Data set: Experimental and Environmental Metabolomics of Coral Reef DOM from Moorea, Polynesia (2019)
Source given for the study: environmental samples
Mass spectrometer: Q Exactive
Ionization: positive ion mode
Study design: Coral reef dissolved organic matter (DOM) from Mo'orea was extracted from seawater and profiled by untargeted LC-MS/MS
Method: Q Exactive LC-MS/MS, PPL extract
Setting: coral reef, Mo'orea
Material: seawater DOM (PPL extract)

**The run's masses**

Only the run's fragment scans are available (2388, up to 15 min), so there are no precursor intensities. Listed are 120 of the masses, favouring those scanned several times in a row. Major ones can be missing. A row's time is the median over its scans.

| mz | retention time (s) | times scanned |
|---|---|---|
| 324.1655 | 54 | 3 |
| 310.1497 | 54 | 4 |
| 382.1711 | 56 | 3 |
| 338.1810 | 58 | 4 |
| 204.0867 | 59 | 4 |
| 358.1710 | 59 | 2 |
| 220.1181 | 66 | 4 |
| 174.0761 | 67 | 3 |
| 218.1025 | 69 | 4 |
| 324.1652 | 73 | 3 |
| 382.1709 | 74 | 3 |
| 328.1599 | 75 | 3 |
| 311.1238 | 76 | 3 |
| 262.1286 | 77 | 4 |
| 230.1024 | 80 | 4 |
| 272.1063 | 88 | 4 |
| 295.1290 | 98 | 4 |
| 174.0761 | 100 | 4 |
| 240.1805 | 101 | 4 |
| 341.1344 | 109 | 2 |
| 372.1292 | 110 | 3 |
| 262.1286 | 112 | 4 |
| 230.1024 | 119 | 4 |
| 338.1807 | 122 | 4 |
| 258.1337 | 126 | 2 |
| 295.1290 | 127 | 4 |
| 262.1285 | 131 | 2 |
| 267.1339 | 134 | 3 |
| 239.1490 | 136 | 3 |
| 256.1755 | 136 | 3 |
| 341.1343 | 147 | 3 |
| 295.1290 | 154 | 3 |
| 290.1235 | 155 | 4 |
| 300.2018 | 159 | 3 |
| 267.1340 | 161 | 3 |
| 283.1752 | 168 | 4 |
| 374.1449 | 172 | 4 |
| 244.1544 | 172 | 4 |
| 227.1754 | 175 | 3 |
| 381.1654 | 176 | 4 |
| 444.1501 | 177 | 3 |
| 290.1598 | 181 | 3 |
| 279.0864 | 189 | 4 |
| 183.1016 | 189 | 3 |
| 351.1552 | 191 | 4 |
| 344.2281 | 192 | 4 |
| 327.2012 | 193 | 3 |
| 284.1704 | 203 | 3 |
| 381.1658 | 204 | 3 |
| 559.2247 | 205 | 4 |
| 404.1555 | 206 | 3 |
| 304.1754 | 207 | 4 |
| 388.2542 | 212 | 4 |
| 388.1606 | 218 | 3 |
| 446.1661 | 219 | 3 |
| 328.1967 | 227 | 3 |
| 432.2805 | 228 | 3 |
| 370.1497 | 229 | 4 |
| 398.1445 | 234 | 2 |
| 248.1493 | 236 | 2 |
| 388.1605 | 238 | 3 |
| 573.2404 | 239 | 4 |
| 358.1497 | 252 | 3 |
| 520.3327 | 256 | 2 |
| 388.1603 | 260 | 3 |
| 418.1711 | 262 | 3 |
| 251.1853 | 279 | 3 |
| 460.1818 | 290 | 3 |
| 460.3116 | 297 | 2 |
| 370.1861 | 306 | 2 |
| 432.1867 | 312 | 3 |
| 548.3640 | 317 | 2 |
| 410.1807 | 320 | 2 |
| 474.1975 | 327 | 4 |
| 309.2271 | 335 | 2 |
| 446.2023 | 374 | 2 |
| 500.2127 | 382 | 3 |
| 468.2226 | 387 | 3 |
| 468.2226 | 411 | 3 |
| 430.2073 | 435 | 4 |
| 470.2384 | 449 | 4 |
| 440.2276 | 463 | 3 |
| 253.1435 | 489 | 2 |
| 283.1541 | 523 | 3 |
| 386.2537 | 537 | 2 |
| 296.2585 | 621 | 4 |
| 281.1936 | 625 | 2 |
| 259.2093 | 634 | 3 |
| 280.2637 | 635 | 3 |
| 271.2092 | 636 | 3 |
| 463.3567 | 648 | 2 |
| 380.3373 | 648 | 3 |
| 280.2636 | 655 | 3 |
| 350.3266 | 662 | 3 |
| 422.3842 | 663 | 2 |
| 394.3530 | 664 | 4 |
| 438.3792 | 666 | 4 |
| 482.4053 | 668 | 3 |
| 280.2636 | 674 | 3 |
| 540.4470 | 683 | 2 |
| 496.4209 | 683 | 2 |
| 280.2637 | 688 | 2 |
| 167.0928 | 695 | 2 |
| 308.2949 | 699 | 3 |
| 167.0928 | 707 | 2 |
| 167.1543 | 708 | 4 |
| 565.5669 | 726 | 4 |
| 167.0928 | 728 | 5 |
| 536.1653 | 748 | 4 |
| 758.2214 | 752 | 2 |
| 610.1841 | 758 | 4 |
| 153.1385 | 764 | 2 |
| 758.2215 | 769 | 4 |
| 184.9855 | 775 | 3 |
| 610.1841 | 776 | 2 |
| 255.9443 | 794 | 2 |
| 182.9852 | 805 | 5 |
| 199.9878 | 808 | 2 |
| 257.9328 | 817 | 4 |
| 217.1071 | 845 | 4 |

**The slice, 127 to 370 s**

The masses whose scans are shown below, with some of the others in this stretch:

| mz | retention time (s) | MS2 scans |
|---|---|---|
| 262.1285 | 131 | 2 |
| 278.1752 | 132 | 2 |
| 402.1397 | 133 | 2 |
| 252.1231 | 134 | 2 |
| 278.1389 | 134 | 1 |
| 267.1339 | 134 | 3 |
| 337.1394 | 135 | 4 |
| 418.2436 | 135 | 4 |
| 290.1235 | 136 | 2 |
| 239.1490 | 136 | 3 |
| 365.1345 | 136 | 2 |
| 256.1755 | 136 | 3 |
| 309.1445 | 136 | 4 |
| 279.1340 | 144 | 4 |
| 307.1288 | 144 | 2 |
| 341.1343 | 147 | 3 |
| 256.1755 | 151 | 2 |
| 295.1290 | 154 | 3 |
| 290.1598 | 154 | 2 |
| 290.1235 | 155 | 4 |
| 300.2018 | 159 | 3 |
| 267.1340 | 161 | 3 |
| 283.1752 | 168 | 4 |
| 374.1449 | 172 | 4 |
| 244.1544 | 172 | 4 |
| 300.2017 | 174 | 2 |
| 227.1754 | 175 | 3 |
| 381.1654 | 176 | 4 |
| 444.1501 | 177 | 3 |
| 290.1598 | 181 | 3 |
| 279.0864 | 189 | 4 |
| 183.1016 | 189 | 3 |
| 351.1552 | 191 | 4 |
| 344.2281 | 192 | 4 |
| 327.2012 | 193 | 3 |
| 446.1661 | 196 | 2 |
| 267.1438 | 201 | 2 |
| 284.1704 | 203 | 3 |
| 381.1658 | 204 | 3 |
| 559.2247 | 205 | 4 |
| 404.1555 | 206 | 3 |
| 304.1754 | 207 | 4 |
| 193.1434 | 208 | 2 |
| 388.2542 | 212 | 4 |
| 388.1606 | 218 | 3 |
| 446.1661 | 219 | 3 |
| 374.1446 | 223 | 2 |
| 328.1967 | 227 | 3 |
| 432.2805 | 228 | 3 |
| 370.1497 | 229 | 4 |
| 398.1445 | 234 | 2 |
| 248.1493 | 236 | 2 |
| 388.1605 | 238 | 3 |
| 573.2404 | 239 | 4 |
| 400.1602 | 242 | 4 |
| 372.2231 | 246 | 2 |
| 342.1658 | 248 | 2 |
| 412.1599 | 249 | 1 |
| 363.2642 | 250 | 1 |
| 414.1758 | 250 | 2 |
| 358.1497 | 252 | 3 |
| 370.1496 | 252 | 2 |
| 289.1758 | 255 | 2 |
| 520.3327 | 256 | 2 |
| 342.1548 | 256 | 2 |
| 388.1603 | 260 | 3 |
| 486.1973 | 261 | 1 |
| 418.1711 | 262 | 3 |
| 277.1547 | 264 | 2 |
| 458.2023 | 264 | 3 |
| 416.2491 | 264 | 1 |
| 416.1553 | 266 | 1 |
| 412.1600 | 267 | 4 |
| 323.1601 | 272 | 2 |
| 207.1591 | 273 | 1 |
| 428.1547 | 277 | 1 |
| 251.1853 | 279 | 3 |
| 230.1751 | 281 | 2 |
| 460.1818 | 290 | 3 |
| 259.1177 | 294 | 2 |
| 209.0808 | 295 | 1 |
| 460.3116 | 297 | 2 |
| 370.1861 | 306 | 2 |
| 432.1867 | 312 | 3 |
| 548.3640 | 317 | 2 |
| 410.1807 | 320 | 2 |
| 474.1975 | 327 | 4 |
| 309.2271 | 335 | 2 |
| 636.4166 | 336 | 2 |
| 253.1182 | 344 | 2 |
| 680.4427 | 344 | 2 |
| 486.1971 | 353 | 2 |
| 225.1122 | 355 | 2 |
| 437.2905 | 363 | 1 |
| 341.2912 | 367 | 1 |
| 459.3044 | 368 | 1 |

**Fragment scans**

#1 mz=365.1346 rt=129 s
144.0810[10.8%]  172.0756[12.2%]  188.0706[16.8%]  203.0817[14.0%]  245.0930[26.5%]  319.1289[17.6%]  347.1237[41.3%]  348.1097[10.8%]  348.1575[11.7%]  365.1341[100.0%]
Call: Composition C17H21N2O7+; not identified further.

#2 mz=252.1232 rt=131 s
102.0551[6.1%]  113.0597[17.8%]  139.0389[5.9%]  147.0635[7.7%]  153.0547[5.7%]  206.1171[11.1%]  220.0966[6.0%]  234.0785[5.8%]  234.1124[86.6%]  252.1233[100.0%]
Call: Ion C13H18NO4+, likely [M+H]+ of C13H17NO4; structure open.

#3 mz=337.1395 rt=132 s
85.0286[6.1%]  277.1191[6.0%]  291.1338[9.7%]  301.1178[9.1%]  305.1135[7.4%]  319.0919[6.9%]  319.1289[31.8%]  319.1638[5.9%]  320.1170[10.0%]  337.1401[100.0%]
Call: Composition C16H21N2O6+; not identified further.

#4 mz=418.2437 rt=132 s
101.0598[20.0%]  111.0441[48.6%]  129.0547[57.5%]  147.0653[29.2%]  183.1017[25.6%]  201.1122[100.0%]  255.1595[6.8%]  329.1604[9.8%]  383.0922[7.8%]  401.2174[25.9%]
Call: Composition C20H36NO8+; not identified further.

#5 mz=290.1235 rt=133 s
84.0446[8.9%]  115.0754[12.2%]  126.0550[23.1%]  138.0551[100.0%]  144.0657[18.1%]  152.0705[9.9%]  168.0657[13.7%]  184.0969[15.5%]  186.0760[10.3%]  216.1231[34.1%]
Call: Composition C12H20NO7+; not identified further. Class: Organooxygen compounds.

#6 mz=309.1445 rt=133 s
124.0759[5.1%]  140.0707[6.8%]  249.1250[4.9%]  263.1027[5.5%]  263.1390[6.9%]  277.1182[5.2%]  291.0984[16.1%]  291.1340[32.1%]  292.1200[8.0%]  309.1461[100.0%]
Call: Fragment formulas: 291.1340 C15H19N2O4+, 263.1390 C14H19N2O3+, 263.1027 C13H15N2O4+, 140.0707 C7H10NO2+. Composition C15H21N2O5+; not identified further.

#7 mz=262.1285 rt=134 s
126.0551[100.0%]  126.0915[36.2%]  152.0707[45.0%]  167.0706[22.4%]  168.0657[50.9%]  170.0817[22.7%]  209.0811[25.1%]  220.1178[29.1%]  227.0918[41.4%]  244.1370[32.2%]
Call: Composition C11H20NO6+; not identified further.

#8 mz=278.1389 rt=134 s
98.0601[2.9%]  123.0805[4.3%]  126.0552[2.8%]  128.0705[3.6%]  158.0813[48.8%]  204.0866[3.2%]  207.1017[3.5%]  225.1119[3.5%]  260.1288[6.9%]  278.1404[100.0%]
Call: Composition C15H20NO4+; not identified further.

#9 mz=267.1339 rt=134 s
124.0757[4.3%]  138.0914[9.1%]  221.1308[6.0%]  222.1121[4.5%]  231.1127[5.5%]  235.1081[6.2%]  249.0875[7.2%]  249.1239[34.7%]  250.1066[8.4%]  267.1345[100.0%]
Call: Composition C13H19N2O4+; not identified further.

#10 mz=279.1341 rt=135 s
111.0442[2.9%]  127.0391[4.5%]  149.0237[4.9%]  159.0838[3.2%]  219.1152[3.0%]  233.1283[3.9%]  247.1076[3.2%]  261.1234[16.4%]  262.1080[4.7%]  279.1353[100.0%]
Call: Assigned ions: 261.1234 C14H17N2O3+, 149.0237 C8H5O3+. Ion formula probably C14H19N2O4+.

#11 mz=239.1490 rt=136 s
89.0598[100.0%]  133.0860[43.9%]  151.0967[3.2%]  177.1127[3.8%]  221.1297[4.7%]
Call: Fragment formulas: 133.0860 C6H13O3+, 89.0598 C4H9O2+. Likely pentaethylene glycol, OCCOCCOCCOCCOCCO (C10H22O6, [M+H]+).
Ranked candidates for C10H22O6 [M+H]+:
  pentaethylene glycol, OCCOCCOCCOCCOCCO (0.90)
  not listed (0.10)

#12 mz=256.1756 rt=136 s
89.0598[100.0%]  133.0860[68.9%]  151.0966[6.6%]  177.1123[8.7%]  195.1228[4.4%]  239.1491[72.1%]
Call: Comes out with scan 11, and together they fit one molecule, C10H22O6, as [M+H]+ there and [M+NH4]+ here. Fragment formulas: 239.1491 C10H23O6+, 195.1228 C8H19O5+, 177.1123 C8H17O4+, 151.0966 C6H15O4+, 133.0860 C6H13O3+, 89.0598 C4H9O2+. C10H22O6, seen as [M+NH4]+; assigned to pentaethylene glycol, OCCOCCOCCOCCOCCO.
Ranked candidates for C10H22O6 [M+NH4]+:
  pentaethylene glycol, OCCOCCOCCOCCOCCO (0.91)
  not listed (0.09)

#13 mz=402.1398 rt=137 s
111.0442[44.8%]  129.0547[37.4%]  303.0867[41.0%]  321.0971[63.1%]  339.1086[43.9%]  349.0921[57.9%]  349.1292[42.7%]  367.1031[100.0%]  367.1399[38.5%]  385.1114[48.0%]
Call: Assigned ions: 367.1031 C17H19O9+, 349.0921 C17H17O8+, 321.0971 C16H17O7+, 111.0442 C6H7O2+. Ion C17H24NO10+, likely [M+NH4]+ of C17H20O10; structure open.

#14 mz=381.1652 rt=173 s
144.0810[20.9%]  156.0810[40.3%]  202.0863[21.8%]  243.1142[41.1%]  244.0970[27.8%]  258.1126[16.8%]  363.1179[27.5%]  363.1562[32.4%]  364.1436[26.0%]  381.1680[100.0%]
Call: Ion C18H25N2O7+, likely [M+H]+ of C18H24N2O7; structure open.

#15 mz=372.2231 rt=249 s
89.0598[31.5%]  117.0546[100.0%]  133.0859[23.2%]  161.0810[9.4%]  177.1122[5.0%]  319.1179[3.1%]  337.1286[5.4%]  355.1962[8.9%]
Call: Likely COC(=O)COCCOCCOCCOCCOCCOCCO (C15H30O9, [M+NH4]+).
Ranked candidates for C15H30O9 [M+NH4]+:
  COC(=O)COCCOCCOCCOCCOCCOCCO (0.73)
  O=C(O)CCOCCOCCOCCOCCOCCOCCO (0.05)
  not listed (0.22)

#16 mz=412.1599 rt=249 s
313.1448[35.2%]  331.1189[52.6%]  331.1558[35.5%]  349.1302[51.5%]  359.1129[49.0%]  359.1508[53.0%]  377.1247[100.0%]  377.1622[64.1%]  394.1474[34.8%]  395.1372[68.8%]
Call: Assigned product ions: 359.1129 C19H19O7+, 331.1189 C18H19O6+. Ion C19H26NO9+, likely [M+NH4]+ of C19H22O9; structure open.

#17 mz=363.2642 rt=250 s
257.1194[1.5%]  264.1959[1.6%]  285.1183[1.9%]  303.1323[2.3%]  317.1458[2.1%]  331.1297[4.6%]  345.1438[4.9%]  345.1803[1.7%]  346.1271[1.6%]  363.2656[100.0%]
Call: Ion formula probably C21H35N2O3+. This scan alone may not settle the call.

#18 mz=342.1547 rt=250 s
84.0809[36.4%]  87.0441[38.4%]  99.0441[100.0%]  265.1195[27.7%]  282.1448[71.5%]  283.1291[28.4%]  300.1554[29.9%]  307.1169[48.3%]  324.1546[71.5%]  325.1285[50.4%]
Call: Precursor loses NH3 to 325.1285, H2O + NH3 to 307.1169. By mass alone: 99.0441 C5H7O2+, 87.0441 C4H7O2+, 84.0809 C5H10N+. Commonly read as 84.0809 (lysine or pipecolate immonium), though other structures fit. No confident formula. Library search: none.

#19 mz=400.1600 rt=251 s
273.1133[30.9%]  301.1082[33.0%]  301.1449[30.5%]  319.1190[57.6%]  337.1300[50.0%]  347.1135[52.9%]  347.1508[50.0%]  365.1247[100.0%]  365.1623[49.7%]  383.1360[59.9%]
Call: Ion C18H26NO9+, likely [M+NH4]+ of C18H22O9; structure open.

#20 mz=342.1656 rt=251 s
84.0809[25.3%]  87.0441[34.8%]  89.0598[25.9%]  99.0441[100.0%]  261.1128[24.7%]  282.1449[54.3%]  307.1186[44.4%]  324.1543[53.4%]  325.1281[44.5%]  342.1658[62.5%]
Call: Precursor loses H2O to 324.1543, C2H4O2 to 282.1449. Ion formula probably C15H24N3O6+.

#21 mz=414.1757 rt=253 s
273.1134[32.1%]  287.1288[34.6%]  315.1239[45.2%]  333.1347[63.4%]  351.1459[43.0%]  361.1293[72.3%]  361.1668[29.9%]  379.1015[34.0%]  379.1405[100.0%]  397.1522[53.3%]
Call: Ion C19H28NO9+, likely [M+NH4]+ of C19H24O9; structure open.

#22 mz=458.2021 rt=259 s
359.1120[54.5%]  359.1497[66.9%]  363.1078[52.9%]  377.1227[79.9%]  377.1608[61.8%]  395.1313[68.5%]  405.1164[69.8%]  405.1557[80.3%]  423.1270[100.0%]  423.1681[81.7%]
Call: Ion C21H32NO10+, likely [M+NH4]+ of C21H28O10; structure open.

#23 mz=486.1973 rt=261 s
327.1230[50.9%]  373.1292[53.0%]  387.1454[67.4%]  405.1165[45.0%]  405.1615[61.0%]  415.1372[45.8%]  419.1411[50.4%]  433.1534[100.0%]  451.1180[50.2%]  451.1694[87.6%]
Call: Assigned product ions: 373.1292 C20H21O7+, 327.1230 C19H19O5+. Composition C22H32NO11+; not identified further.

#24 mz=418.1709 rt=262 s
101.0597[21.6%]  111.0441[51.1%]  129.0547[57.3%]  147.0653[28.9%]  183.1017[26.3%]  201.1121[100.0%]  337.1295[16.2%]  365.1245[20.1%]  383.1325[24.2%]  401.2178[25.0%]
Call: Ion C18H28NO10+, likely [M+NH4]+ of C18H24O10; structure open. This scan alone may not settle the call.

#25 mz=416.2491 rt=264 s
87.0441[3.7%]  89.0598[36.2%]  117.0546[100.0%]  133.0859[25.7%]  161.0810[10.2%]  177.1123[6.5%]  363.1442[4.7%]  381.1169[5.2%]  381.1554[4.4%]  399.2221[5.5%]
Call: Assigned product ions: 117.0546 C5H9O3+, 89.0598 C4H9O2+. Tentatively COC(=O)COCCOCCOCCOCCOCCOCCOCCO or a related isomer (C17H34O10, [M+NH4]+). Class: Carboxylic acids and derivatives.
Ranked candidates for C17H34O10 [M+NH4]+:
  COC(=O)COCCOCCOCCOCCOCCOCCOCCO (0.38)
  not listed (0.62)

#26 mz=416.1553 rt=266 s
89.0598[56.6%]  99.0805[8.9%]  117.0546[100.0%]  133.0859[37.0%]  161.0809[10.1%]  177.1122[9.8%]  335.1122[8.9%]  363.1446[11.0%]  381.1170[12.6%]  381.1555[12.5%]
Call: Ion C18H26NO10+, likely [M+NH4]+ of C18H22O10; structure open.

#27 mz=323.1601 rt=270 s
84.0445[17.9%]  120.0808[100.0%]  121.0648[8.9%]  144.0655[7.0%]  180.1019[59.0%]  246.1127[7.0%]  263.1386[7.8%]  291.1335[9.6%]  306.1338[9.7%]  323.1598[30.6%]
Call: Composition C16H23N2O5+; not identified further.

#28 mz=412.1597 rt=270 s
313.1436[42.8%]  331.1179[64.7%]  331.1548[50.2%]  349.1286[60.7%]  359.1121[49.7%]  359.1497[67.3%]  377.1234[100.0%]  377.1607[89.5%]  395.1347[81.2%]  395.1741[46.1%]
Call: Precursor loses H2O + NH3 to 377.1234. Ion C19H26NO9+, likely [M+NH4]+ of C19H22O9; structure open.

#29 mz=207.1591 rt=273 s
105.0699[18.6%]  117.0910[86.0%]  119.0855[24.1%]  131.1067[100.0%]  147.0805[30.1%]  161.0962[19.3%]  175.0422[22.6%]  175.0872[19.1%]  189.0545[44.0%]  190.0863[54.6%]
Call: Ion C10H23O4+, likely [M+H]+ of C10H22O4; structure open.

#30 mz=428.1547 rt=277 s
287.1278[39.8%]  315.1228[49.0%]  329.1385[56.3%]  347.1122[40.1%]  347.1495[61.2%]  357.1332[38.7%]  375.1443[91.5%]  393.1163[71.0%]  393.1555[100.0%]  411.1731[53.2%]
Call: Ion C19H26NO10+, likely [M+NH4]+ of C19H22O10; structure open.

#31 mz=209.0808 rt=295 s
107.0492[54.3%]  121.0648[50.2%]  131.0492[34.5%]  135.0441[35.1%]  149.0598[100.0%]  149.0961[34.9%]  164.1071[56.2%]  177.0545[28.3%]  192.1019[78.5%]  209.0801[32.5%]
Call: Composition C11H13O4+; not identified further.

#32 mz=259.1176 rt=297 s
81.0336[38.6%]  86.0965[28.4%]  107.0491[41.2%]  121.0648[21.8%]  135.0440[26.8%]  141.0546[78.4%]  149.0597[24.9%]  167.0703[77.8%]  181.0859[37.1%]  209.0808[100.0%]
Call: Assigned ions: 209.0808 C11H13O4+, 167.0703 C9H11O3+, 141.0546 C7H9O3+, 107.0491 C7H7O+. Precursor ion composition C12H19O6+; no structure assigned.

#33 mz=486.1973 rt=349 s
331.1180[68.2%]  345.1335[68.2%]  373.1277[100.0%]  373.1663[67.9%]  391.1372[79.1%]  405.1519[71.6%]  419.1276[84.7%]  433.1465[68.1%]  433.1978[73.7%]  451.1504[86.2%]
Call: Composition C22H32NO11+; not identified further.

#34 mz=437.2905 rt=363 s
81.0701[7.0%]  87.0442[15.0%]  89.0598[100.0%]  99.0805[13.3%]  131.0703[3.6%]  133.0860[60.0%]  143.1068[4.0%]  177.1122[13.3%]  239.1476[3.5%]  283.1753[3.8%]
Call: By mass alone: 133.0860 C6H13O3+, 99.0805 C6H11O+, 89.0598 C4H9O2+, 87.0442 C4H7O2+, 81.0701 C6H9+. Commonly read as 133.0860 (polyethylene glycol unit), 89.0598 (polyethylene glycol unit), though other structures fit. Formula candidates: C25H41O6+, score 0.19. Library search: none.

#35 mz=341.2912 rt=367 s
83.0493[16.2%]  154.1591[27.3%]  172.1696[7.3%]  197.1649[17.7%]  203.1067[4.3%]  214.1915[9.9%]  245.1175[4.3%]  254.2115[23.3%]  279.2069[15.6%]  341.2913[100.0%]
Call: Assigned product ions: 254.2115 C15H28NO2+, 214.1915 C11H24N3O+, 197.1649 C11H21N2O+, 172.1696 C10H22NO+, 154.1591 C10H20N+, 83.0493 C5H7O+. Ion formula probably C18H37N4O2+.

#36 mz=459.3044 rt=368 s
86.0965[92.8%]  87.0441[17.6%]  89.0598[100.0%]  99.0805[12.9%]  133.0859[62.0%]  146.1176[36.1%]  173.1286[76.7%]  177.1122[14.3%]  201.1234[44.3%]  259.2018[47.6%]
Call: By mass alone: 173.1286 C8H17N2O2+, 146.1176 C7H16NO2+, 133.0859 C6H13O3+, 89.0598 C4H9O2+, 86.0965 C5H12N+. Commonly read as 133.0859 (polyethylene glycol unit), 89.0598 (polyethylene glycol unit), 86.0965 (leucine or isoleucine immonium), though other structures fit. No confident formula. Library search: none.

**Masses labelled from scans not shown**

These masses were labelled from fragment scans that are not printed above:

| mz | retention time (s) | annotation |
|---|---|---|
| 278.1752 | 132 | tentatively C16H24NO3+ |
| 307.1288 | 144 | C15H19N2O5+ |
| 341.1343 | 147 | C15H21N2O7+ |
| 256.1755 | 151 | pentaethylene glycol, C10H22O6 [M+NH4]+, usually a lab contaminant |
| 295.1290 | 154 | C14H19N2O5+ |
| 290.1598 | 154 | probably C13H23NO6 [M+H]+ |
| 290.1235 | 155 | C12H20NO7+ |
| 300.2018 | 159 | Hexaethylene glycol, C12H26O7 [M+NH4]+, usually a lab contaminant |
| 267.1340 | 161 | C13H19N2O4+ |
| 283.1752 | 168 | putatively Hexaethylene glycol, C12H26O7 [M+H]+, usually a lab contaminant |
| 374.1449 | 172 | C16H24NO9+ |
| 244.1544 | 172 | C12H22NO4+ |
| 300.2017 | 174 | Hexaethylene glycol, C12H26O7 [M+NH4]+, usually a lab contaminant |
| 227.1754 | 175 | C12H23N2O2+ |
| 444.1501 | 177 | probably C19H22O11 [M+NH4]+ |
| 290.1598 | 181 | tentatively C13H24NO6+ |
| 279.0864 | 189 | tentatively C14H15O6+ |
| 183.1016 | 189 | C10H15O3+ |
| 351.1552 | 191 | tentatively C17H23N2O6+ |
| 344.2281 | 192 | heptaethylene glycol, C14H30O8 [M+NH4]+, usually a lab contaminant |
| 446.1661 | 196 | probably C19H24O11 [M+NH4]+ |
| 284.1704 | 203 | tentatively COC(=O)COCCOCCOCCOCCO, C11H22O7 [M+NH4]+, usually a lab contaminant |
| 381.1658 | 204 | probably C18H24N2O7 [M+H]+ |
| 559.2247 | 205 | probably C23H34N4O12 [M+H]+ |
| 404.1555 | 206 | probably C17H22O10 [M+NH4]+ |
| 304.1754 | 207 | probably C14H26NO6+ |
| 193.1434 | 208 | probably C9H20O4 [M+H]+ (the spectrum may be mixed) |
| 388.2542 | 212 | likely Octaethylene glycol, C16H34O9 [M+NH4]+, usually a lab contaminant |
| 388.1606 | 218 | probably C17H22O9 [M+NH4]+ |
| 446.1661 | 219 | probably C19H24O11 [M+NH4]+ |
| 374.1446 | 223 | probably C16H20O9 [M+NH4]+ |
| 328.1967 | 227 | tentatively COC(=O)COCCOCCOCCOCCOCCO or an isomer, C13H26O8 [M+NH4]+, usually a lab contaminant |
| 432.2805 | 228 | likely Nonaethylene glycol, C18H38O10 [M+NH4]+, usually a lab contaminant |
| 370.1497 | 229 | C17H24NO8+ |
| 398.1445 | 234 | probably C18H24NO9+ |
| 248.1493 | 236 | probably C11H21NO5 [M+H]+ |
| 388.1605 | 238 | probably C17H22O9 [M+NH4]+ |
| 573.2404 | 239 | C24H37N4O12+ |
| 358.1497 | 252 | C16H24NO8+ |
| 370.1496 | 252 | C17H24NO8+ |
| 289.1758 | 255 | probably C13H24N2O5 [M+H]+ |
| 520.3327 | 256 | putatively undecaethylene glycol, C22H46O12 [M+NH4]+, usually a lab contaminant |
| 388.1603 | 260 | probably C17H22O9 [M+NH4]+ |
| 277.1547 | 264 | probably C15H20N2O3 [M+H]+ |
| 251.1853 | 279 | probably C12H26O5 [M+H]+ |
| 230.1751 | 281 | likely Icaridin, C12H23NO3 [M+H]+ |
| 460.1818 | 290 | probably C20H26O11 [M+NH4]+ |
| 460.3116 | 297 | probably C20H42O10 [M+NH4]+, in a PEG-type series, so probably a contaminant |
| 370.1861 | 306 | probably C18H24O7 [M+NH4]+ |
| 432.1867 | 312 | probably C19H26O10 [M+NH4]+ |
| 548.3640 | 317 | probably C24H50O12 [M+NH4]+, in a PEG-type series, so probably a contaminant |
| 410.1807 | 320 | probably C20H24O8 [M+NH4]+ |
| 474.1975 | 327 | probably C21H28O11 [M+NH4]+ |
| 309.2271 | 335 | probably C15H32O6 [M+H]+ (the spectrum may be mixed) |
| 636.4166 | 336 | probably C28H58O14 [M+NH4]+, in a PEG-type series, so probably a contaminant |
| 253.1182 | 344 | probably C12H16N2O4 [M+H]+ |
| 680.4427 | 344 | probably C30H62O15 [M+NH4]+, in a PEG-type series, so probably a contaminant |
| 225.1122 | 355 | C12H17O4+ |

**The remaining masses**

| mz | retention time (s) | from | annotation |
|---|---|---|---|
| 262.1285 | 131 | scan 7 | C11H20NO6+ |
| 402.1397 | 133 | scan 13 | probably C17H20O10 [M+NH4]+ |
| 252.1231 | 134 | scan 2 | probably C13H17NO4 [M+H]+ |
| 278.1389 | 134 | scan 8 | C15H20NO4+ |
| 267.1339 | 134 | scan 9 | C13H19N2O4+ |
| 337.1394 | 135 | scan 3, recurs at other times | C16H21N2O6+ (perhaps background, or a peak's tail) |
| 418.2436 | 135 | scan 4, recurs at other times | C20H36NO8+ (perhaps background, or a peak's tail) |
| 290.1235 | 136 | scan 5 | C12H20NO7+ |
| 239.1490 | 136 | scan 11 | likely pentaethylene glycol, C10H22O6 [M+H]+, usually a lab contaminant |
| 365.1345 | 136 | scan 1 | C17H21N2O7+ |
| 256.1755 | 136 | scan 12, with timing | probably [M+NH4]+ of the molecule that gives 239.1490 (likely pentaethylene glycol), usually a lab contaminant |
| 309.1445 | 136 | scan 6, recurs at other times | C15H21N2O5+ (perhaps background, or a peak's tail) |
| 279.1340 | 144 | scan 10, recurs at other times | tentatively C14H19N2O4+ (perhaps background, or a peak's tail) |
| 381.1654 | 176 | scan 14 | probably C18H24N2O7 [M+H]+ |
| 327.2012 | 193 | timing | probably [M+H]+ of the molecule that gives 344.2281 (heptaethylene glycol), usually a lab contaminant |
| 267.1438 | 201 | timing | probably [M+H]+ of the molecule that gives 284.1704 (tentatively COC(=O)COCCOCCOCCOCCO), usually a lab contaminant |
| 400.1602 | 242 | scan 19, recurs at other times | probably C18H22O9 [M+NH4]+ (perhaps background, or a peak's tail) |
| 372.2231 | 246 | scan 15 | likely COC(=O)COCCOCCOCCOCCOCCOCCO, C15H30O9 [M+NH4]+, usually a lab contaminant |
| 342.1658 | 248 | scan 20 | tentatively C15H24N3O6+ |
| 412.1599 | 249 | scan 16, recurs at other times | probably C19H22O9 [M+NH4]+ (perhaps background, or a peak's tail) |
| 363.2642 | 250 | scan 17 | tentatively C21H35N2O3+ |
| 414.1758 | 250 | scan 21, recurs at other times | probably C19H24O9 [M+NH4]+ (perhaps background, or a peak's tail) |
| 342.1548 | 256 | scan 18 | unknown |
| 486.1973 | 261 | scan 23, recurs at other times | probably C22H32NO11+ (perhaps background, or a peak's tail) |
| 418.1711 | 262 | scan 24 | probably C18H24O10 [M+NH4]+ |
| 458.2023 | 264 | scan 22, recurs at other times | probably C21H28O10 [M+NH4]+ (perhaps background, or a peak's tail) |
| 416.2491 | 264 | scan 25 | tentatively COC(=O)COCCOCCOCCOCCOCCOCCOCCO or an isomer, C17H34O10 [M+NH4]+, usually a lab contaminant |
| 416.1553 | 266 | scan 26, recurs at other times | probably C18H22O10 [M+NH4]+ (perhaps background, or a peak's tail) |
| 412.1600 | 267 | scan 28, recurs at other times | probably C19H22O9 [M+NH4]+ (perhaps background, or a peak's tail) |
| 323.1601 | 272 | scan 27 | C16H23N2O5+ |
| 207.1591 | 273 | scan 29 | probably C10H22O4 [M+H]+ |
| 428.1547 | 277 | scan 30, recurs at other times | probably C19H22O10 [M+NH4]+ (perhaps background, or a peak's tail) |
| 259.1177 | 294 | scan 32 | C12H19O6+ |
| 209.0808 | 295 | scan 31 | C11H13O4+ |
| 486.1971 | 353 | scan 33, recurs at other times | C22H32NO11+ (perhaps background, or a peak's tail) |
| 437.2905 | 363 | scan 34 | unknown |
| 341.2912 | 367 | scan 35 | tentatively C18H37N4O2+ |
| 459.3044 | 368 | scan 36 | unknown |

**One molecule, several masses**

- At 136 s, 2 masses probably come from one molecule, likely pentaethylene glycol (C10H22O6), usually a lab contaminant: 239.1490 [M+H]+ and 256.1755 [M+NH4]+.
- At 192 s, 2 masses probably come from one molecule, heptaethylene glycol (C14H30O8), usually a lab contaminant: 344.2281 [M+NH4]+ and 327.2012 [M+H]+.
- At 203 s, 2 masses probably come from one molecule, tentatively COC(=O)COCCOCCOCCOCCO (C11H22O7), usually a lab contaminant: 284.1704 [M+NH4]+ and 267.1438 [M+H]+.